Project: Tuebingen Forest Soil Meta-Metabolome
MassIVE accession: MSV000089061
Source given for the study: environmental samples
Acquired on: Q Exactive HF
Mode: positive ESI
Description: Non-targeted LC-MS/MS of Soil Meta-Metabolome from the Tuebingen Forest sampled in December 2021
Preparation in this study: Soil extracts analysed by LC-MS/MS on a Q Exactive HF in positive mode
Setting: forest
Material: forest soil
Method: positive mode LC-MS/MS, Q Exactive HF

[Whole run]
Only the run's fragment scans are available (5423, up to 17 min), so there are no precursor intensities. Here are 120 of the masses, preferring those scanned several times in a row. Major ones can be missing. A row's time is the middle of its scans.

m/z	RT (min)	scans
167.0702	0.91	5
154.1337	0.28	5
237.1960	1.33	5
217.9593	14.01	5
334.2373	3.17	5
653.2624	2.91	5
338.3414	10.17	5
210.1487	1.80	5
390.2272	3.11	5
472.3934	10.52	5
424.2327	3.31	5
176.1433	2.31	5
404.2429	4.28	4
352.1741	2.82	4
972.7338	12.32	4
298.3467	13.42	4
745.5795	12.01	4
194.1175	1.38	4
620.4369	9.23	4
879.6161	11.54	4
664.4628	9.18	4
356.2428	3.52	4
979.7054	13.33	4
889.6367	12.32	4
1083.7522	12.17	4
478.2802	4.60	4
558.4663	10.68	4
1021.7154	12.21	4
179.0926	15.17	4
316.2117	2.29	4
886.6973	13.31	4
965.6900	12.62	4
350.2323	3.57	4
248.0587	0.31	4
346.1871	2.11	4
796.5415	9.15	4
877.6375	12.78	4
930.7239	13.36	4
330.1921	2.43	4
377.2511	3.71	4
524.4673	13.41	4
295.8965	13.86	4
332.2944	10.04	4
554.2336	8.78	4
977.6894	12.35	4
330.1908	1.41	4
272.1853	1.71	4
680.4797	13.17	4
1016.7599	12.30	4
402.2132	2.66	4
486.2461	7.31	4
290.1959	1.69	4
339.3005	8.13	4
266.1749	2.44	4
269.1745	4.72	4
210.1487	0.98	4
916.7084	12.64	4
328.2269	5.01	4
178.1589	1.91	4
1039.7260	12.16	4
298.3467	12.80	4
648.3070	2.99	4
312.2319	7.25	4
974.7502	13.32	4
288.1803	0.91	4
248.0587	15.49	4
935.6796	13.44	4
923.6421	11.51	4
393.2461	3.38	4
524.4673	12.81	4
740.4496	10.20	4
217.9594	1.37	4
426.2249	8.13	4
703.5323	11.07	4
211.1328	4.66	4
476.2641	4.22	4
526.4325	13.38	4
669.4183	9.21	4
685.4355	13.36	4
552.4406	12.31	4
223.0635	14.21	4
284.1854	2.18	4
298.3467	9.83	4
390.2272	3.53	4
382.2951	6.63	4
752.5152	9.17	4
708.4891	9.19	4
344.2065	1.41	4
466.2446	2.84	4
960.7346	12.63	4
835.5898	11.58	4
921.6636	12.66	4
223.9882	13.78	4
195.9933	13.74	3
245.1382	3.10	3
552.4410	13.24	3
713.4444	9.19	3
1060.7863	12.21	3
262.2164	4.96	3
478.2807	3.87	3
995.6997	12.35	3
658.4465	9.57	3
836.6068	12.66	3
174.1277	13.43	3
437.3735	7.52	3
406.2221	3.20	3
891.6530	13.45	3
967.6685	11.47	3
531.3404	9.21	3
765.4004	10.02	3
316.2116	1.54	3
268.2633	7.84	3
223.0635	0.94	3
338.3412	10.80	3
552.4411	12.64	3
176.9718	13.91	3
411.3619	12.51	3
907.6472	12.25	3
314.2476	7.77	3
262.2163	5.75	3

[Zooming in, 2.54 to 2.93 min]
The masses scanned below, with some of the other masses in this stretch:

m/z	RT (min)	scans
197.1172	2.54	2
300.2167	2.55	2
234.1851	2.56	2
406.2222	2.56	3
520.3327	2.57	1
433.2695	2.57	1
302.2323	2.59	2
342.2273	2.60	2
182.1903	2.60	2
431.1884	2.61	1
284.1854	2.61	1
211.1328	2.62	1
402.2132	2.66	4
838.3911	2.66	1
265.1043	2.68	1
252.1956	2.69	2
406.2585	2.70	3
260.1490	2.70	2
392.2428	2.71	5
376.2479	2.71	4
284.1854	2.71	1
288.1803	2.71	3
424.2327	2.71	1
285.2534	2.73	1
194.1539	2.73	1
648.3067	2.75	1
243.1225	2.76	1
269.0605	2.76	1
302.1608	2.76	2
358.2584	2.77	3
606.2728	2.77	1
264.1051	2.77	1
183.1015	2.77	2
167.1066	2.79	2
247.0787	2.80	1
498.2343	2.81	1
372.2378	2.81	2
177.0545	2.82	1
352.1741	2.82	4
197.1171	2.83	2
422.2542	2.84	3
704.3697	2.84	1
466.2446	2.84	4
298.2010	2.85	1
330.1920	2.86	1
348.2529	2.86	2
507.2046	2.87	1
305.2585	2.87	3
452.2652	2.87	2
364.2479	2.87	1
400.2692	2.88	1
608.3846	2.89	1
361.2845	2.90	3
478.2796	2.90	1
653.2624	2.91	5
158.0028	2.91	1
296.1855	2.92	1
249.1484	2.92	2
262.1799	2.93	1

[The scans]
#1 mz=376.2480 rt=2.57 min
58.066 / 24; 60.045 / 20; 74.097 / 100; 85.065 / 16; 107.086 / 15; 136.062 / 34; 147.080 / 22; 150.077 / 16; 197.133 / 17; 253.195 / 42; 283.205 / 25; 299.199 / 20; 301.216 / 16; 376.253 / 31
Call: The ion is C22H34NO4+.
Peaks:
  58.066 = C3H8N+
  60.045 = C2H6NO+
  74.097 = C4H12N+
  85.065 = C5H9O+
  107.086 = C8H11+
  147.080 = C10H11O+
  197.133 = C15H17+ loss of C7H17NO4
  253.195 = C19H25+ loss of C3H9NO4
  301.216 = C20H29O2+ loss of C2H5NO2
  376.253 = precursor

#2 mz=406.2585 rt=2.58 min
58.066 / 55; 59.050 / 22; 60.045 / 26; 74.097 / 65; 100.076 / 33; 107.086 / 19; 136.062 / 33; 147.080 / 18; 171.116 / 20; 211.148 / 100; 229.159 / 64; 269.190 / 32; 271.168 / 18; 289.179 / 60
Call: The ion is C23H36NO5+.
Peaks:
  59.050 = C3H7O+
  107.086 = C8H11+
  147.080 = C10H11O+
  211.148 = C16H19+ loss of C7H17NO5
  229.159 = C16H21O+ loss of C7H15NO4
  269.190 = C19H25O+ loss of C4H11NO4

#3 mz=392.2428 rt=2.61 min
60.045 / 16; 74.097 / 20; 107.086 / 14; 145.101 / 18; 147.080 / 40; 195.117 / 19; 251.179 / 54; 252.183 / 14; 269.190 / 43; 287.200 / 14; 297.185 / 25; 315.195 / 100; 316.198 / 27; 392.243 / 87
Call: The ion is C22H34NO5+. Likely class: Prenol lipids.
Peaks:
  107.086 = C8H11+
  147.080 = C10H11O+
  195.117 = C15H15+
  251.179 = C19H23+
  269.190 = C19H25O+ loss of C3H9NO4
  297.185 = C20H25O2+
  315.195 = C20H27O3+ loss of C2H7NO2
  392.243 = precursor

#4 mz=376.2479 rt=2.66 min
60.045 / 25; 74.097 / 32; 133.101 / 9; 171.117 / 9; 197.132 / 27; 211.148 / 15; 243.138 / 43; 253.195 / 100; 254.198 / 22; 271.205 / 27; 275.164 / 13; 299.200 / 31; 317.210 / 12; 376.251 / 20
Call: The ion is C22H34NO4+. Likely class: Prenol lipids.
Peaks:
  197.132 = C15H17+ loss of C7H17NO4
  211.148 = C16H19+ loss of C6H15NO4
  243.138 = C16H19O2+ loss of C6H15NO2
  253.195 = C19H25+ loss of C3H9NO4
  275.164 = C17H23O3+ loss of C5H11NO
  376.251 = precursor

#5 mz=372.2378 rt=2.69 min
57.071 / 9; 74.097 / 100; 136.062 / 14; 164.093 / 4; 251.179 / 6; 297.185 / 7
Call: The ion is C19H34NO6+. This ion alone may not settle the call.
Peaks:
  57.071 = C4H9+
  74.097 = C4H12N+
  164.093 = C6H14NO4+

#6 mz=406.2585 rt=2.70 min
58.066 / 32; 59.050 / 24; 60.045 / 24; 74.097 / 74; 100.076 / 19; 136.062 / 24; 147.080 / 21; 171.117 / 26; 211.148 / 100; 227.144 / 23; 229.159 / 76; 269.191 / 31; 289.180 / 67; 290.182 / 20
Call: The ion is C23H36NO5+.
Peaks:
  59.050 = C3H7O+
  147.080 = C10H11O+
  211.148 = C16H19+ loss of C7H17NO5
  227.144 = C16H19O+ loss of C7H17NO4
  229.159 = C16H21O+ loss of C7H15NO4
  269.191 = C19H25O+ loss of C4H11NO4
  289.180 = C18H25O3+ loss of C5H11NO2

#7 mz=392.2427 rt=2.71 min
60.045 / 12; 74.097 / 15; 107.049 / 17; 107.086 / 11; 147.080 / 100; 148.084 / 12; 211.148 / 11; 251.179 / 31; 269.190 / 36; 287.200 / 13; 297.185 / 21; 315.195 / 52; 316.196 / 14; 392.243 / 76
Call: The ion is C22H34NO5+. Likely class: Prenol lipids.
Peaks:
  107.049 = C7H7O+
  107.086 = C8H11+
  147.080 = C10H11O+
  211.148 = C16H19+ loss of C6H15NO5
  251.179 = C19H23+
  269.190 = C19H25O+ loss of C3H9NO4
  297.185 = C20H25O2+
  392.243 = precursor

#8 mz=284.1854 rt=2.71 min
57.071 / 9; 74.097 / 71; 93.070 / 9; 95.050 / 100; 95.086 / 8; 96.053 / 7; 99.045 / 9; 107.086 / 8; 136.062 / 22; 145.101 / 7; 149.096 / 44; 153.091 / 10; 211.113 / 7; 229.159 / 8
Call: The ion is C15H26NO4+.
Peaks:
  57.071 = C4H9+
  93.070 = C7H9+ loss of C8H17NO4
  95.050 = C6H7O+ loss of C9H19NO3
  95.086 = C7H11+ loss of C8H15NO4
  99.045 = C5H7O2+ loss of C10H19NO2
  107.086 = C8H11+ loss of C7H15NO4
  149.096 = C10H13O+ loss of C5H13NO3
  153.091 = C9H13O2+ loss of C6H13NO2

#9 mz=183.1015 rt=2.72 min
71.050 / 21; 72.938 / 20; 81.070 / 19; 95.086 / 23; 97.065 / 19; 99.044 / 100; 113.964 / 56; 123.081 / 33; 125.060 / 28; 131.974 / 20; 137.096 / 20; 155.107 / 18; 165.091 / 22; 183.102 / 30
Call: The ion is C10H15O3+.
Peaks:
  71.050 = C4H7O+ loss of C6H8O2
  81.070 = C6H9+ loss of C4H6O3
  95.086 = C7H11+ loss of C3H4O3
  97.065 = C6H9O+ loss of C4H6O2
  99.044 = C5H7O2+ loss of C5H8O
  123.081 = C8H11O+ loss of C2H4O2
  125.060 = C7H9O2+ loss of C3H6O
  137.096 = C9H13O+ loss of CH2O2
  155.107 = C9H15O2+ loss of CO
  165.091 = C10H13O2+ loss of H2O
  183.102 = precursor

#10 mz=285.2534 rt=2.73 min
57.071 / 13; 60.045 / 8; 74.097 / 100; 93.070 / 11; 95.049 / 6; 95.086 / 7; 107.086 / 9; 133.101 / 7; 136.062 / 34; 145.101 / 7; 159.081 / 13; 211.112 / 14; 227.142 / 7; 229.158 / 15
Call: Small ions: 95.086 C7H11+, 60.045 C2H6NO+. No confident formula. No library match.

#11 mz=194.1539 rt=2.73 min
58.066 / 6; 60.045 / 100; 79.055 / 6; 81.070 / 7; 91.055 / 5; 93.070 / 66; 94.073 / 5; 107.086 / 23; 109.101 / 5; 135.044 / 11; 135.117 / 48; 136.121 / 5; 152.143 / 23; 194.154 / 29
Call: The ion is C12H20NO+.
Peaks:
  58.066 = C3H8N+ loss of C9H12O
  60.045 = C2H6NO+ loss of C10H14
  79.055 = C6H7+ loss of C6H13NO
  81.070 = C6H9+ loss of C6H11NO
  91.055 = C7H7+ loss of C5H13NO
  93.070 = C7H9+ loss of C5H11NO
  107.086 = C8H11+ loss of C4H9NO
  109.101 = C8H13+ loss of C4H7NO
  152.143 = C10H18N+ loss of C2H2O
  194.154 = precursor

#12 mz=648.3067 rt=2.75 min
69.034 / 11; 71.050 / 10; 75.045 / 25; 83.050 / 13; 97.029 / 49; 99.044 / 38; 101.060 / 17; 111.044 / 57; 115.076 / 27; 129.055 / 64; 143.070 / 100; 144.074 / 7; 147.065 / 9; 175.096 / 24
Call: C26H50NO17+; most likely C26H46O17 as [M+NH4]+. No structure assigned. Likely class: Organooxygen compounds.
Peaks:
  69.034 = C4H5O+
  71.050 = C4H7O+
  75.045 = C3H7O2+
  83.050 = C5H7O+
  97.029 = C5H5O2+
  99.044 = C5H7O2+
  101.060 = C5H9O2+
  111.044 = C6H7O2+
  115.076 = C6H11O2+
  129.055 = C6H9O3+
  143.070 = C7H11O3+
  147.065 = C6H11O4+
  175.096 = C8H15O4+

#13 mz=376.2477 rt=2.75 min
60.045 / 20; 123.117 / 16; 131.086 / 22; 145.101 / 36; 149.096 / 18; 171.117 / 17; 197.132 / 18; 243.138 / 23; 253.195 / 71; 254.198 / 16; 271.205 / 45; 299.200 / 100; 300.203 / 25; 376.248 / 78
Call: The ion is C22H34NO4+. Likely class: Prenol lipids.
Peaks:
  149.096 = C10H13O+
  197.132 = C15H17+ loss of C7H17NO4
  243.138 = C16H19O2+ loss of C6H15NO2
  253.195 = C19H25+ loss of C3H9NO4
  271.205 = C19H27O+ loss of C3H7NO3
  299.200 = C20H27O2+ loss of C2H7NO2
  376.248 = precursor

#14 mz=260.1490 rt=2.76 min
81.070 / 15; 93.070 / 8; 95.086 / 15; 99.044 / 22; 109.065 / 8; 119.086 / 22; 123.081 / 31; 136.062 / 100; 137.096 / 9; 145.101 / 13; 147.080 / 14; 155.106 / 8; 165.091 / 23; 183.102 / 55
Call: C12H22NO5+; most likely C12H18O5 as [M+NH4]+. No structure assigned.
Peaks:
  81.070 = C6H9+ loss of C6H13NO5
  93.070 = C7H9+ loss of C5H13NO5
  95.086 = C7H11+ loss of C5H11NO5
  99.044 = C5H7O2+ loss of C7H15NO3
  109.065 = C7H9O+ loss of C5H13NO4
  119.086 = C9H11+
  123.081 = C8H11O+ loss of C4H11NO4
  137.096 = C9H13O+ loss of C3H9NO4
  147.080 = C10H11O+
  155.106 = C9H15O2+ loss of C3H7NO3
  165.091 = C10H13O2+
  183.102 = C10H15O3+ loss of C2H7NO2

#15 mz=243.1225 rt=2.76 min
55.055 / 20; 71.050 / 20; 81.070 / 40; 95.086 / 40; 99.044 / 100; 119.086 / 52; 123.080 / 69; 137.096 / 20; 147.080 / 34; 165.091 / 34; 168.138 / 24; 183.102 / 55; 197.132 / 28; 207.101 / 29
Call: Comes out with scan 14, and together they fit one molecule, C12H18O5, as [M+NH4]+ there and [M+H]+ here. Going by this scan only: Precursor loses 2 H2O to 207.101, C2H4O2 to 183.102, C6H10O5 to 81.070. Small ions: 137.096 C9H13O+, 123.080 C8H11O+, 119.086 C9H11+, 99.044 C5H7O2+, 95.086 C7H11+, 81.070 C6H9+, 71.050 C4H7O+. No confident formula. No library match.

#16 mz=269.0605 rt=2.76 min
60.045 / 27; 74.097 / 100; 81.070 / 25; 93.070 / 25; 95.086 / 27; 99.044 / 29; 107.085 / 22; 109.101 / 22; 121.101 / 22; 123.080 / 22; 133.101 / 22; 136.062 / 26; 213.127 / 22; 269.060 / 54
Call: Small ions: 123.080 C8H11O+, 107.085 C8H11+, 99.044 C5H7O2+, 95.086 C7H11+, 93.070 C7H9+, 81.070 C6H9+. Tentative formulas, best first: C13H15Cl2N2+, score 0.41. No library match.

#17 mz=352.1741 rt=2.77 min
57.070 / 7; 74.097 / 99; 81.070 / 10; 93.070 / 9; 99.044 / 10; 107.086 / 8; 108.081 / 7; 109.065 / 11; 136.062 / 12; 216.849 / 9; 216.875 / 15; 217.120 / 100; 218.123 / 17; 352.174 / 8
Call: Best ion formula, uncertain: C16H27NNaO6+. This ion alone may not settle the call.
Peaks:
  57.070 = C4H9+
  74.097 = C4H12N+
  81.070 = C6H9+
  93.070 = C7H9+
  99.044 = C5H7O2+
  107.086 = C8H11+
  108.081 = C7H10N+
  109.065 = C7H9O+
  217.120 = C12H18NaO2+ loss of C4H9NO4
  352.174 = precursor

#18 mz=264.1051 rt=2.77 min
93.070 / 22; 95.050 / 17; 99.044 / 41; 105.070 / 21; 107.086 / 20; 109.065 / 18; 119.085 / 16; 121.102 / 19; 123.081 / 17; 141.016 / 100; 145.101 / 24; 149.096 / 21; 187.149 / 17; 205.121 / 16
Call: Small ions: 149.096 C10H13O+, 123.081 C8H11O+, 109.065 C7H9O+, 107.086 C8H11+, 105.070 C8H9+, 99.044 C5H7O2+, 95.050 C6H7O+, 93.070 C7H9+. No confident formula. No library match.

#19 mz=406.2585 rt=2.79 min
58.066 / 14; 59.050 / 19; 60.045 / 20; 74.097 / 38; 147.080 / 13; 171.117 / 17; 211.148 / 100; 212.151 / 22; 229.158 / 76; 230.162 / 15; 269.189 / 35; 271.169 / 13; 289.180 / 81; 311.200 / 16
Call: The ion is C23H36NO5+.
Peaks:
  59.050 = C3H7O+
  147.080 = C10H11O+
  211.148 = C16H19+ loss of C7H17NO5
  229.158 = C16H21O+ loss of C7H15NO4
  271.169 = C18H23O2+ loss of C5H13NO3
  289.180 = C18H25O3+ loss of C5H11NO2

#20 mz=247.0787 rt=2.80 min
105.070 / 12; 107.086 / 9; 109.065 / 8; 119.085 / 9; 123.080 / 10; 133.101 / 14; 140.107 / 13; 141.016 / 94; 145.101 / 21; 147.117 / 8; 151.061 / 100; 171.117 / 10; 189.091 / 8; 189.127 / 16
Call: Small ions: 151.061 C6H7N4O+, 123.080 C8H11O+, 119.085 C9H11+, 109.065 C7H9O+, 107.086 C8H11+, 105.070 C8H9+. No confident formula. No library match.

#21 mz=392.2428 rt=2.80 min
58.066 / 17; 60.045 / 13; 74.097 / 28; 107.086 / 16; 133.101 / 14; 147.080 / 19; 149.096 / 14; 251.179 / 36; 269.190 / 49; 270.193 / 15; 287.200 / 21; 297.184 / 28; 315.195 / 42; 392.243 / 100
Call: The ion is C22H34NO5+. Likely class: Prenol lipids.
Peaks:
  107.086 = C8H11+
  147.080 = C10H11O+
  149.096 = C10H13O+
  251.179 = C19H23+
  269.190 = C19H25O+ loss of C3H9NO4
  287.200 = C19H27O2+ loss of C3H7NO3
  315.195 = C20H27O3+ loss of C2H7NO2
  392.243 = precursor

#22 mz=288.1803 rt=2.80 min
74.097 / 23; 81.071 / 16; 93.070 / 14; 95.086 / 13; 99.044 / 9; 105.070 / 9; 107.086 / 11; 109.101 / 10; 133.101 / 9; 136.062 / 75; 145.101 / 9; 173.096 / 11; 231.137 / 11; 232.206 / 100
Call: Best ion formula, uncertain: C14H26NO5+. A better scan would help confirm this.

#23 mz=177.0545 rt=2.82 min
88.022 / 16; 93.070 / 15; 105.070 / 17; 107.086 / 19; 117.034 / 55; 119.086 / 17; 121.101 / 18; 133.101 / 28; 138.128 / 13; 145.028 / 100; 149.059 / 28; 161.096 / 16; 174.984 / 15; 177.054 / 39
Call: C10H9O3+; most likely C10H8O3 as [M+H]+. No structure assigned.
Peaks:
  93.070 = C7H9+ loss of C3O3
  105.070 = C8H9+ loss of C2O3
  117.034 = C8H5O+ loss of C2H4O2
  145.028 = C9H5O2+ loss of CH4O
  149.059 = C9H9O2+ loss of CO
  177.054 = precursor

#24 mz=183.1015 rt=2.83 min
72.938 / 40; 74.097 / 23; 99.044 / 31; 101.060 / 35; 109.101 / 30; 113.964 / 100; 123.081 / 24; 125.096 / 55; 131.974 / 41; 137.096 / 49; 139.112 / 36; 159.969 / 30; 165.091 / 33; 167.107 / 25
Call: The ion is C10H15O3+.
Peaks:
  99.044 = C5H7O2+ loss of C5H8O
  101.060 = C5H9O2+ loss of C5H6O
  109.101 = C8H13+ loss of C2H2O3
  123.081 = C8H11O+ loss of C2H4O2
  125.096 = C8H13O+ loss of C2H2O2
  137.096 = C9H13O+ loss of CH2O2
  139.112 = C9H15O+ loss of CO2
  165.091 = C10H13O2+ loss of H2O

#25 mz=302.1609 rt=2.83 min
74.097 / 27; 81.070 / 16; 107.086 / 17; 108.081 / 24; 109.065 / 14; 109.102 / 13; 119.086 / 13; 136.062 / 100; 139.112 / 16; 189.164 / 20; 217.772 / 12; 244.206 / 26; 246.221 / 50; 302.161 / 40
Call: Small ions: 139.112 C9H15O+, 119.086 C9H11+, 109.102 C8H13+, 109.065 C7H9O+, 108.081 C7H10N+, 107.086 C8H11+. No confident formula. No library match.

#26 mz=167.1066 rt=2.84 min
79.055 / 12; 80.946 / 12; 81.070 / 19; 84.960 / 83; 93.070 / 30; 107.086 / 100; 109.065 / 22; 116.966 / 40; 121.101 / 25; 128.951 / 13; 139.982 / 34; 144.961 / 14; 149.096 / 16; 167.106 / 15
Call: C10H15O2+; most likely C10H14O2 as [M+H]+. No structure assigned.
Peaks:
  79.055 = C6H7+ loss of C4H8O2
  81.070 = C6H9+ loss of C4H6O2
  93.070 = C7H9+ loss of C3H6O2
  107.086 = C8H11+ loss of C2H4O2
  109.065 = C7H9O+ loss of C3H6O
  149.096 = C10H13O+ loss of H2O
  167.106 = precursor

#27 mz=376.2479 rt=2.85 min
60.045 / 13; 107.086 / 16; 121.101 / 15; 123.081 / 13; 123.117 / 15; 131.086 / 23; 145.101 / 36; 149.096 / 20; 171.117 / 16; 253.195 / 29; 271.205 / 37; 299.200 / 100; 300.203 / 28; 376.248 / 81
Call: The ion is C22H34NO4+. Likely class: Prenol lipids.
Peaks:
  107.086 = C8H11+
  123.081 = C8H11O+
  149.096 = C10H13O+
  253.195 = C19H25+ loss of C3H9NO4
  271.205 = C19H27O+ loss of C3H7NO3
  299.200 = C20H27O2+ loss of C2H7NO2
  376.248 = precursor

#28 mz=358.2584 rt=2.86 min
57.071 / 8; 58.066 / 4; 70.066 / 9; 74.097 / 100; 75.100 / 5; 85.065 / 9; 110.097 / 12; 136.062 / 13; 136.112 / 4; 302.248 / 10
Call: Best ion formula, uncertain: C19H36NO5+.
Peaks:
  57.071 = C4H9+
  85.065 = C5H9O+

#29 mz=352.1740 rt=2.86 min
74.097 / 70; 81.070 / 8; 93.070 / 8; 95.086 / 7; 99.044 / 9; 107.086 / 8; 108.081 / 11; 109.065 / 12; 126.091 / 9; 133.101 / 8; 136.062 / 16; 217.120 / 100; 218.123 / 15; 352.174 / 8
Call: Small ions: 126.091 C7H12NO+, 109.065 C7H9O+, 108.081 C7H10N+, 107.086 C8H11+, 99.044 C5H7O2+, 95.086 C7H11+, 93.070 C7H9+, 81.070 C6H9+, 74.097 C4H12N+. No confident formula. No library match.

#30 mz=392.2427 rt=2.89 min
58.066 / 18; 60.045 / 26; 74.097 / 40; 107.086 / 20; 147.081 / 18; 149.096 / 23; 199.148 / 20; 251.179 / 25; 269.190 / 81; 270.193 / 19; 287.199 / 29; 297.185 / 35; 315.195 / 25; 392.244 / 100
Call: The ion is C22H34NO5+. Likely class: Prenol lipids.
Peaks:
  107.086 = C8H11+
  147.081 = C10H11O+
  149.096 = C10H13O+
  199.148 = C15H19+ loss of C7H15NO5
  251.179 = C19H23+
  269.190 = C19H25O+ loss of C3H9NO4
  297.185 = C20H25O2+
  315.195 = C20H27O3+ loss of C2H7NO2
  392.244 = precursor

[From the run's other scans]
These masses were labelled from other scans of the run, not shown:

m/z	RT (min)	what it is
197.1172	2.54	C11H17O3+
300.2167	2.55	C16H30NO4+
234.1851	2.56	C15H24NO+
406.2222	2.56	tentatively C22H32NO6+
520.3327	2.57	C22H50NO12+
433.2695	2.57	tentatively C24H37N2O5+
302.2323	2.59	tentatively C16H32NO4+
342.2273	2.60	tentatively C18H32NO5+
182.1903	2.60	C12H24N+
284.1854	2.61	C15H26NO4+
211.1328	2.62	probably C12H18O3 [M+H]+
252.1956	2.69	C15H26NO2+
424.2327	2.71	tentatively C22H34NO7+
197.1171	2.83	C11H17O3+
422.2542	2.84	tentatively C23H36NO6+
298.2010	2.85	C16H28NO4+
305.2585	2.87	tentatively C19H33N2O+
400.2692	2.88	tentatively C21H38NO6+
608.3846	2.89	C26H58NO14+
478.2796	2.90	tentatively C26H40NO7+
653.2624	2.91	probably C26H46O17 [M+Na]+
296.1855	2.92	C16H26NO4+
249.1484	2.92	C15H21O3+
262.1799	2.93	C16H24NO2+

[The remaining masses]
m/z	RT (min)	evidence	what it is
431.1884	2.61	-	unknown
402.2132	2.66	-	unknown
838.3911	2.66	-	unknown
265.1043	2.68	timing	probably [M+Na]+ of the molecule that gives 260.1490 (C12H18O5)
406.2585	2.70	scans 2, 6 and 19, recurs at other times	C23H36NO5+ (perhaps background, or a peak's tail)
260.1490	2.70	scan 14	probably C12H18O5 [M+NH4]+
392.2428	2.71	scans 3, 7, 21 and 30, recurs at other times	C22H34NO5+ (perhaps background, or a peak's tail)
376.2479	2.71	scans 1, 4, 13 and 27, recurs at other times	C22H34NO4+ (perhaps background, or a peak's tail)
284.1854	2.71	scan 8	C15H26NO4+
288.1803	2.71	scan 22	tentatively C14H26NO5+
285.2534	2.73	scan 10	unknown
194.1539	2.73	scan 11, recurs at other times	C12H20NO+ (perhaps background, or a peak's tail)
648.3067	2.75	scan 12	probably C26H46O17 [M+NH4]+
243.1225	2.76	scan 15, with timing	probably [M+H]+ of the molecule that gives 260.1490 (C12H18O5)
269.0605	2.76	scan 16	unknown
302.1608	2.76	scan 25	unknown
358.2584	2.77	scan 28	tentatively C19H36NO5+
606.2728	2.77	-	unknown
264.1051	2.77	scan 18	unknown
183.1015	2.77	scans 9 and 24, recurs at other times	C10H15O3+ (perhaps background, or a peak's tail)
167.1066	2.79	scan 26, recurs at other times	probably C10H14O2 [M+H]+ (perhaps background, or a peak's tail)
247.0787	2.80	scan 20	unknown
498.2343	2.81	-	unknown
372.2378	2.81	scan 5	probably C19H34NO6+
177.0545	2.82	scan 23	probably C10H8O3 [M+H]+
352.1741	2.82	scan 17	tentatively C16H27NNaO6+
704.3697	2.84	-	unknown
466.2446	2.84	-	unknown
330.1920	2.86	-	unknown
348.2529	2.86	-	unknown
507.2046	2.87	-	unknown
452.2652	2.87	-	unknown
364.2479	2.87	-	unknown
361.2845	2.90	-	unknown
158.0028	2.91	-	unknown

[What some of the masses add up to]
- At 2.70 min, 3 masses probably come from one molecule, C12H18O5: 260.1490 [M+NH4]+, 243.1225 [M+H]+ and 265.1043 [M+Na]+.